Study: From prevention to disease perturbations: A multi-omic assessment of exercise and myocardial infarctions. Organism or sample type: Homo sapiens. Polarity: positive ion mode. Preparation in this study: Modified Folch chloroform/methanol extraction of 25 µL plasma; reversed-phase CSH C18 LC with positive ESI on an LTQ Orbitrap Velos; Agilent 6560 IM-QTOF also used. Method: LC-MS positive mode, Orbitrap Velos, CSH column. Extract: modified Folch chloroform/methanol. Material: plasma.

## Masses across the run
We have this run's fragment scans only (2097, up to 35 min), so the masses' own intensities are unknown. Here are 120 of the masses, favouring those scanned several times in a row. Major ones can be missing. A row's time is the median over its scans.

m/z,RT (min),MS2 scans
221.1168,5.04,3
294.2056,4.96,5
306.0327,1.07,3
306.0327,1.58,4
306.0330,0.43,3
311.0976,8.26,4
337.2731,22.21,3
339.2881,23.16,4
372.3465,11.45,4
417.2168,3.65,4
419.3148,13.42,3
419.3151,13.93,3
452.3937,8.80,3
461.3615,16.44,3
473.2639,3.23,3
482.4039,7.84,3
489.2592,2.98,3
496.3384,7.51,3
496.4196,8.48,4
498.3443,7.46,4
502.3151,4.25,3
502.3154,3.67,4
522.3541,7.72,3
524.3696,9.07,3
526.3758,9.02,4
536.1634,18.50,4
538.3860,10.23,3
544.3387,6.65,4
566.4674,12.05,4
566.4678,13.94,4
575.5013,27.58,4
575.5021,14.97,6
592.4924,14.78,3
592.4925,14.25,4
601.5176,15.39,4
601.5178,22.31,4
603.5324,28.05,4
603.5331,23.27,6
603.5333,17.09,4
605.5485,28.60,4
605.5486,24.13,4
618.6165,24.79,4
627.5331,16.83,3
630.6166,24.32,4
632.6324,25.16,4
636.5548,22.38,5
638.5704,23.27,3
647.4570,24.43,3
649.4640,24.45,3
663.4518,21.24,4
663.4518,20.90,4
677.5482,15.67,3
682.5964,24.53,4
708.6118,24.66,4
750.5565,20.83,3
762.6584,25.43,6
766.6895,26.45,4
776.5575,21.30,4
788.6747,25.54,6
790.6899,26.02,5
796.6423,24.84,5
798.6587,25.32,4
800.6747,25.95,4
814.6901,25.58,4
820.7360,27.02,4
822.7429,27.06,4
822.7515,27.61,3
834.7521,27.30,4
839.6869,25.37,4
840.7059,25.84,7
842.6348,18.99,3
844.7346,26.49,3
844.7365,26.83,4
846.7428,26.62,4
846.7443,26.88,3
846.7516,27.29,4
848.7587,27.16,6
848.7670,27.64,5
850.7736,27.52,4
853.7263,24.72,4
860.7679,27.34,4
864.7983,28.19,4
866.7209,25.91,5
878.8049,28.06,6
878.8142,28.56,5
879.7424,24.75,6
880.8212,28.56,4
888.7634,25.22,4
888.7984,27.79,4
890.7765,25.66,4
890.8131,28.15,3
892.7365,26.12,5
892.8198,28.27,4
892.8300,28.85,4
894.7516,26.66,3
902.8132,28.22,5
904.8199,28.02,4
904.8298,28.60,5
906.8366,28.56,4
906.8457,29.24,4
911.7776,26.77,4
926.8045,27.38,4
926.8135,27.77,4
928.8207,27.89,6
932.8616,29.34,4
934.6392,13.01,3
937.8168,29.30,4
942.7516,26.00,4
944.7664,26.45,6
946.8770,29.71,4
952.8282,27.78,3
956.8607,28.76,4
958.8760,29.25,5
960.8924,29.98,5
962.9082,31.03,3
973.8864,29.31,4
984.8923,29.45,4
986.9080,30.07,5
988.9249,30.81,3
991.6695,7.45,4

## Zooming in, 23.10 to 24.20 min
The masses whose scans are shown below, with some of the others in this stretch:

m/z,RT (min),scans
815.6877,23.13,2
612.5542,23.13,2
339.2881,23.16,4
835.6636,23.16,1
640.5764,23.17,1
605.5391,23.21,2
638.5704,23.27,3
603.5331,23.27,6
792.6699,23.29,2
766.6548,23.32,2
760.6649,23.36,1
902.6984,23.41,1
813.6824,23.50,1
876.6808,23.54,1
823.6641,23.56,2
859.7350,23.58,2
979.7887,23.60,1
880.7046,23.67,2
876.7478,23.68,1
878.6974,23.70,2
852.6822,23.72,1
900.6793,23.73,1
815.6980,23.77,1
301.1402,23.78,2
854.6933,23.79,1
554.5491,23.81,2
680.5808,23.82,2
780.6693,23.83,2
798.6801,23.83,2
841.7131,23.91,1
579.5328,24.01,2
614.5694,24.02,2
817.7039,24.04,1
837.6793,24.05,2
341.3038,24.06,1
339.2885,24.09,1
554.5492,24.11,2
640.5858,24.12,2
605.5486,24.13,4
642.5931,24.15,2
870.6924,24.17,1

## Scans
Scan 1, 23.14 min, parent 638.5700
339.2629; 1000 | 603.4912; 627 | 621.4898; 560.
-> Tentative composition C39H76NO5+. This scan alone may not settle the call. Much of the strong signal is not assigned to this ion.

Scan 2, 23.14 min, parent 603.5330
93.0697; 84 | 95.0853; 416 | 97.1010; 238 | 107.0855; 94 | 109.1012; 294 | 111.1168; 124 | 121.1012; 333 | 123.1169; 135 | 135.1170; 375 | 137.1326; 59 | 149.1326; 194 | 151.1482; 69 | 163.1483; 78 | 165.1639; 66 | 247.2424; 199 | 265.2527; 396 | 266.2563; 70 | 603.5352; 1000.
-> Likely formula C39H72O5 ([M+H-H2O]+, ion C39H71O4+). Class: Glycerolipids.
Peak formulas, by exact mass: 93.0697 = C7H9+ | 95.0853 = C7H11+ | 97.1010 = C7H13+ | 107.0855 = C8H11+ | 109.1012 = C8H13+ | 111.1168 = C8H15+ | 121.1012 = C9H13+ | 123.1169 = C9H15+ | 135.1170 = C10H15+ | 137.1326 = C10H17+ | 149.1326 = C11H17+ | 151.1482 = C11H19+ | 163.1483 = C12H19+ | 165.1639 = C12H21+ | 247.2424 = C18H31+ | 265.2527 = C18H33O+ | 603.5352 = C39H71O4+ (precursor)

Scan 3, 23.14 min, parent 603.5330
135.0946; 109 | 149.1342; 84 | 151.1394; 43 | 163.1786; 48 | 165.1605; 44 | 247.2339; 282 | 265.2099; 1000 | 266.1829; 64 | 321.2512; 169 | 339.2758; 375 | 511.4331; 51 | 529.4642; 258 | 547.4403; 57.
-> Composition C39H71O4+; not identified further. This scan alone may not settle the call. Much of the strong signal is not assigned to this ion.

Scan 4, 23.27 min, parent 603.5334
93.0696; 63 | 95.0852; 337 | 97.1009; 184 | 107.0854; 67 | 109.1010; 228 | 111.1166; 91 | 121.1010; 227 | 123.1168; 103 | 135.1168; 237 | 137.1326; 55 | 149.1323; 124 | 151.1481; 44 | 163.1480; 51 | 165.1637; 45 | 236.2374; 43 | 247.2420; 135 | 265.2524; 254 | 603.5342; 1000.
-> Likely formula C39H72O5 ([M+H-H2O]+, ion C39H71O4+).
Peak formulas, by exact mass: 93.0696 = C7H9+ | 95.0852 = C7H11+ | 97.1009 = C7H13+ | 107.0854 = C8H11+ | 109.1010 = C8H13+ | 111.1166 = C8H15+ | 121.1010 = C9H13+ | 123.1168 = C9H15+ | 135.1168 = C10H15+ | 137.1326 = C10H17+ | 149.1323 = C11H17+ | 151.1481 = C11H19+ | 163.1480 = C12H19+ | 165.1637 = C12H21+ | 247.2420 = C18H31+ | 265.2524 = C18H33O+ | 603.5342 = C39H71O4+ (precursor)

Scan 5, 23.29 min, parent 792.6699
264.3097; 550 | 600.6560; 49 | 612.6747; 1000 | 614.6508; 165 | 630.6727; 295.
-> Composition C48H90NO7+; not identified further. This scan alone may not settle the call.

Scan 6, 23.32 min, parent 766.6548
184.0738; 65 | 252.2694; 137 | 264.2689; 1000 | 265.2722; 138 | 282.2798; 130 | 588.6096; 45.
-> Likely formula C46H89NO8 ([M+H-H2O]+, ion C46H88NO7+). Class: Sphingolipids.
Peak formulas, by exact mass: 252.2694 = C17H34N+ | 264.2689 = C18H34N+ | 282.2798 = C18H36NO+ | 588.6096 = C40H78NO+

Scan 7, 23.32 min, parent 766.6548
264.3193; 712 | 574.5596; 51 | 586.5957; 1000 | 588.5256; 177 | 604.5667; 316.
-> Composition C46H88NO7+; not identified further. This scan alone may not settle the call.

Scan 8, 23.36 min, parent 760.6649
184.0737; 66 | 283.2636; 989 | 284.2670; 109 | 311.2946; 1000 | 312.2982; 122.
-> Likely CCCCCCCCCCCCCCCCCC(=O)OCCOCCOCCOCCOCCOC(=O)CCCCCCCCCCCCCCC or a close isomer (C44H86O8, [M+NH4]+). Class: Glycerolipids.
Peak formulas, by exact mass: 283.2636 = C18H35O2+ | 311.2946 = C20H39O2+

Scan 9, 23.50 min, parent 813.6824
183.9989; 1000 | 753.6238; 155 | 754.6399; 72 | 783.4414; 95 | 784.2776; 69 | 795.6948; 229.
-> Tentative composition C47H94N2O6P+.

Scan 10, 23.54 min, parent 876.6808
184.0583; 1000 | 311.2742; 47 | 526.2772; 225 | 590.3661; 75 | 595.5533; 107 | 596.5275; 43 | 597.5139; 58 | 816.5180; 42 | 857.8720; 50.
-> Tentative composition C52H95NO7P+. This scan alone may not settle the call.

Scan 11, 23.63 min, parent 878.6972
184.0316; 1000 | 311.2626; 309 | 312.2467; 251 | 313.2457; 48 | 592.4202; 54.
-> Tentative composition C52H97NO7P+.

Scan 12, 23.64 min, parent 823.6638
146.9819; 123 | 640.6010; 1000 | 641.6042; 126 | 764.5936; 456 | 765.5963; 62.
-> Likely formula C46H93N2O6P ([M+Na]+, ion C46H93N2NaO6P+). Class: Sphingolipids.
Peak formulas, by exact mass: 146.9819 = C2H5NaO4P+ | 764.5936 = C43H84NNaO6P+ (loss of C3H9N)

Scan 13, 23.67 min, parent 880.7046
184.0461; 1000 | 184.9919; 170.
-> Tentative composition C52H97NO7P+. The selected precursor is its M+2 isotope peak.

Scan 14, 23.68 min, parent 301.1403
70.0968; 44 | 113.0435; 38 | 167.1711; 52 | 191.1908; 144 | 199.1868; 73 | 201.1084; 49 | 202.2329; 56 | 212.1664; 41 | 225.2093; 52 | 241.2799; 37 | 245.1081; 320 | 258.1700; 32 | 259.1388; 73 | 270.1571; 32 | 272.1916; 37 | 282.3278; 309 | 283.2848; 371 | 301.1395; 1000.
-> Tentative composition C16H22NaO4+. This scan alone may not settle the call.

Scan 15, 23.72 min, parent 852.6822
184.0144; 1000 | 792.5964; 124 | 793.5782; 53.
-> Composition C50H95NO7P+; not identified further. Class: Glycerophospholipids. This scan alone may not settle the call.

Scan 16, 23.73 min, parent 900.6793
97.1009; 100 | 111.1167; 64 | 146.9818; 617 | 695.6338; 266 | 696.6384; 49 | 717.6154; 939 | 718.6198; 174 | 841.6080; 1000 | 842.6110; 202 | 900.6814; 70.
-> Likely formula C52H96NO7P ([M+Na]+, ion C52H96NNaO7P+). Class: Glycerophospholipids.
Peak formulas, by exact mass: 97.1009 = C7H13+ | 111.1167 = C8H15+ | 146.9818 = C2H5NaO4P+ | 841.6080 = C49H87NaO7P+ (loss of C3H9N) | 900.6814 = C52H96NNaO7P+ (precursor)

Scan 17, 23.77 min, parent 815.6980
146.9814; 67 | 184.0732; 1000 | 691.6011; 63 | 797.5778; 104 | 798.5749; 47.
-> [M+H]+ of SM 42:1;O2, C47H95N2O6P.
Peak formulas, by exact mass: 184.0732 = C5H15NO4P+ | 691.6011 = C40H84O6P+

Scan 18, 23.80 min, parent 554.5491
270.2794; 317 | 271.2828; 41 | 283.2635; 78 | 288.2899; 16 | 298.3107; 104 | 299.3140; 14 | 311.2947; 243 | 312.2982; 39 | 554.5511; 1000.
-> Tentative composition C35H72NO3+. This scan alone may not settle the call.
Peak formulas, by exact mass: 270.2794 = C17H36NO+ | 283.2635 = C18H35O2+ | 288.2899 = C17H38NO2+ | 298.3107 = C19H40NO+ | 311.2947 = C20H39O2+ | 554.5511 = C35H72NO3+ (precursor)

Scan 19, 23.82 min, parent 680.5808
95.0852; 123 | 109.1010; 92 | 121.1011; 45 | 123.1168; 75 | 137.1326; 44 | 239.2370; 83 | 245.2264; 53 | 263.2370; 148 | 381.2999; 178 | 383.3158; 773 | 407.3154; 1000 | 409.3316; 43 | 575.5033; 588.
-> Likely formula C41H74O6 ([M+NH4]+, ion C41H78NO6+). Class: Glycerolipids.
Peak formulas, by exact mass: 95.0852 = C7H11+ | 109.1010 = C8H13+ | 121.1011 = C9H13+ | 123.1168 = C9H15+ | 137.1326 = C10H17+ | 239.2370 = C16H31O+ | 245.2264 = C18H29+ | 263.2370 = C18H31O+ | 381.2999 = C23H41O4+ | 383.3158 = C23H43O4+ | 407.3154 = C25H43O4+ | 409.3316 = C25H45O4+ | 575.5033 = C37H67O4+

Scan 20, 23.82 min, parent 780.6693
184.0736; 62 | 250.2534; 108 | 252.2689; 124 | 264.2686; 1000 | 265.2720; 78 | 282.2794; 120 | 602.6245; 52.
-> Composition C47H90NO7+; not identified further.
Peak formulas, by exact mass: 250.2534 = C17H32N+ | 252.2689 = C17H34N+ | 264.2686 = C18H34N+ | 282.2794 = C18H36NO+ | 602.6245 = C41H80NO+

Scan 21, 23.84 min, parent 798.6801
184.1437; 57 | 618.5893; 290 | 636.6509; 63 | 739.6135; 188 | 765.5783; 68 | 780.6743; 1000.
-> Tentative composition C47H92NO8+. This scan alone may not settle the call.

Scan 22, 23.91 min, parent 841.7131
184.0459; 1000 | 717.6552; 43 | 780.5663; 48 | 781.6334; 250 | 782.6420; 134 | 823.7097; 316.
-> Composition C49H98N2O6P+; not identified further. This scan alone may not settle the call. Much of the strong signal is not assigned to this ion.

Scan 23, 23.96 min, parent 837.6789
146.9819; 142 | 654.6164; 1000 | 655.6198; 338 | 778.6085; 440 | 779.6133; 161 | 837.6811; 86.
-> Likely formula C47H95N2O6P ([M+Na]+, ion C47H95N2NaO6P+).
Peak formulas, by exact mass: 146.9819 = C2H5NaO4P+ | 778.6085 = C44H86NNaO6P+ (loss of C3H9N) | 837.6811 = C47H95N2NaO6P+ (precursor)

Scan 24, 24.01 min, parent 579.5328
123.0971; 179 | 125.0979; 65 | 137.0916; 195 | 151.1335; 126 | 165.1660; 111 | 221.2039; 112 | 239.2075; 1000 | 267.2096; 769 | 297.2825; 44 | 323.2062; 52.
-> Composition C37H71O4+; not identified further. This scan alone may not settle the call.

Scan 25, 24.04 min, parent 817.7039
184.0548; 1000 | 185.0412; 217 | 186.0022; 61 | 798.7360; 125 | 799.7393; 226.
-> Tentative composition C47H96N2O6P+. The selected precursor is its M+2 isotope peak.

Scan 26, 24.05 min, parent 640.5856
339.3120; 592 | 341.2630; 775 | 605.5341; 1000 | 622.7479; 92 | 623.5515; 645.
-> Tentative composition C39H78NO5+.

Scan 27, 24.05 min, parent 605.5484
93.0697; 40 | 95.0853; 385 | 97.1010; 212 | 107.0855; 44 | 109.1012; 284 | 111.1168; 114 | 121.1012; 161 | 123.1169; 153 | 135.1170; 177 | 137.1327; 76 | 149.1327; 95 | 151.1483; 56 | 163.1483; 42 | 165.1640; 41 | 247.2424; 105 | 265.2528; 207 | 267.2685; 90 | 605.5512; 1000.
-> Likely formula C39H74O5 ([M+H-H2O]+, ion C39H73O4+). Class: Glycerolipids.
Peak formulas, by exact mass: 93.0697 = C7H9+ | 95.0853 = C7H11+ | 97.1010 = C7H13+ | 107.0855 = C8H11+ | 109.1012 = C8H13+ | 111.1168 = C8H15+ | 121.1012 = C9H13+ | 123.1169 = C9H15+ | 135.1170 = C10H15+ | 137.1327 = C10H17+ | 149.1327 = C11H17+ | 151.1483 = C11H19+ | 163.1483 = C12H19+ | 165.1640 = C12H21+ | 247.2424 = C18H31+ | 265.2528 = C18H33O+ | 267.2685 = C18H35O+ | 605.5512 = C39H73O4+ (precursor)

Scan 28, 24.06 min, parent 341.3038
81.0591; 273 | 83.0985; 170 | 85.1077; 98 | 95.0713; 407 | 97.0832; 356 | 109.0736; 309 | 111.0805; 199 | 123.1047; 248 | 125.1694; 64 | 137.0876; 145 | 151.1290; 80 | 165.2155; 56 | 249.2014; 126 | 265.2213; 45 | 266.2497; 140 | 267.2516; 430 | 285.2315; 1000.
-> Tentative composition C21H41O3+. This scan alone may not settle the call. Much of the strong signal is not assigned to this ion.

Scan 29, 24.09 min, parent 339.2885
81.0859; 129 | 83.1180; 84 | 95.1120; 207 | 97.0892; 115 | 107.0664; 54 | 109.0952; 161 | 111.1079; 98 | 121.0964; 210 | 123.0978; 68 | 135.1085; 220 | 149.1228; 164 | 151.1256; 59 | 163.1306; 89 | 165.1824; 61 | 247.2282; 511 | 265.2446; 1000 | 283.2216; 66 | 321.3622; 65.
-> Tentative composition C21H39O3+. May be an in-source fragment. Much of the strong signal is not assigned to this ion.

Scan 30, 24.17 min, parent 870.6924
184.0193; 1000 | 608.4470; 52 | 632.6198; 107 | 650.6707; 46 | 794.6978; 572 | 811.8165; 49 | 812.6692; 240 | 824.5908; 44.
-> Composition C50H97NO8P+; not identified further. This scan alone may not settle the call.

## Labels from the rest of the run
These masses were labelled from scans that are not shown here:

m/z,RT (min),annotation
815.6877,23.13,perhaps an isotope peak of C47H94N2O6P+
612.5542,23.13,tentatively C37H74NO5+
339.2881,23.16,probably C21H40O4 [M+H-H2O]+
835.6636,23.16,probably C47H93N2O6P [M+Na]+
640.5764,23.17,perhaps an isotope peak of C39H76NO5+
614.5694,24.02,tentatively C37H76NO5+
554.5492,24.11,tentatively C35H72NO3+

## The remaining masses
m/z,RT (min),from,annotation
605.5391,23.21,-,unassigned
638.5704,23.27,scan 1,tentatively C39H76NO5+ (the spectrum may be mixed)
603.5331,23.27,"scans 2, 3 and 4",probably C39H72O5 [M+H-H2O]+
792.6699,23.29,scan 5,probably C48H90NO7+
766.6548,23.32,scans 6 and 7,probably C46H89NO8 [M+H-H2O]+
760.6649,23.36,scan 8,"likely CCCCCCCCCCCCCCCCCC(=O)OCCOCCOCCOCCOCCOC(=O)CCCCCCCCCCCCCCC or an isomer, C44H86O8 [M+NH4]+, usually a lab contaminant"
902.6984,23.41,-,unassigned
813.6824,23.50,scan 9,tentatively C47H94N2O6P+
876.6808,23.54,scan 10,tentatively C52H95NO7P+
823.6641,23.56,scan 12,probably C46H93N2O6P [M+Na]+
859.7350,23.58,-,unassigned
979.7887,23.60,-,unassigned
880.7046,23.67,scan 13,perhaps an isotope peak of C52H97NO7P+
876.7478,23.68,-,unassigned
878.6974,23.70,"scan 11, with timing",probably [M+H]+ of the molecule that gives 900.6793 (C52H96NO7P)
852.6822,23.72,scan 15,probably C50H95NO7P+
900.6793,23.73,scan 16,probably C52H96NO7P [M+Na]+
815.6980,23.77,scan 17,"SM 42:1;O2, C47H95N2O6P [M+H]+"
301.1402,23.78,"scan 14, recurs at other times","tentatively C16H22NaO4+ (perhaps background, or a peak's tail)"
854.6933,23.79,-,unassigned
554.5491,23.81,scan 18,tentatively C35H72NO3+
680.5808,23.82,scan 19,probably C41H74O6 [M+NH4]+
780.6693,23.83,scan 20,C47H90NO7+
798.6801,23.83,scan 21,tentatively C47H92NO8+
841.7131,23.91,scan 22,probably C49H98N2O6P+ (the spectrum may be mixed)
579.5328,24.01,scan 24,probably C37H71O4+
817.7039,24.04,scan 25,perhaps an isotope peak of C47H96N2O6P+
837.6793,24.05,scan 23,probably C47H95N2O6P [M+Na]+
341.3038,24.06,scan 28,tentatively C21H41O3+ (the spectrum may be mixed)
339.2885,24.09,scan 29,tentatively C21H39O3+ (the spectrum may be mixed)
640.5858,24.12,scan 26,tentatively C39H78NO5+
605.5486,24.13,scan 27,probably C39H74O5 [M+H-H2O]+
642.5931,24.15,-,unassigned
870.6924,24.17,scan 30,probably C50H97NO8P+

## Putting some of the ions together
- At 23.73 min, 2 masses probably come from one molecule, C52H96NO7P: 900.6793 [M+Na]+ and 878.6974 [M+H]+.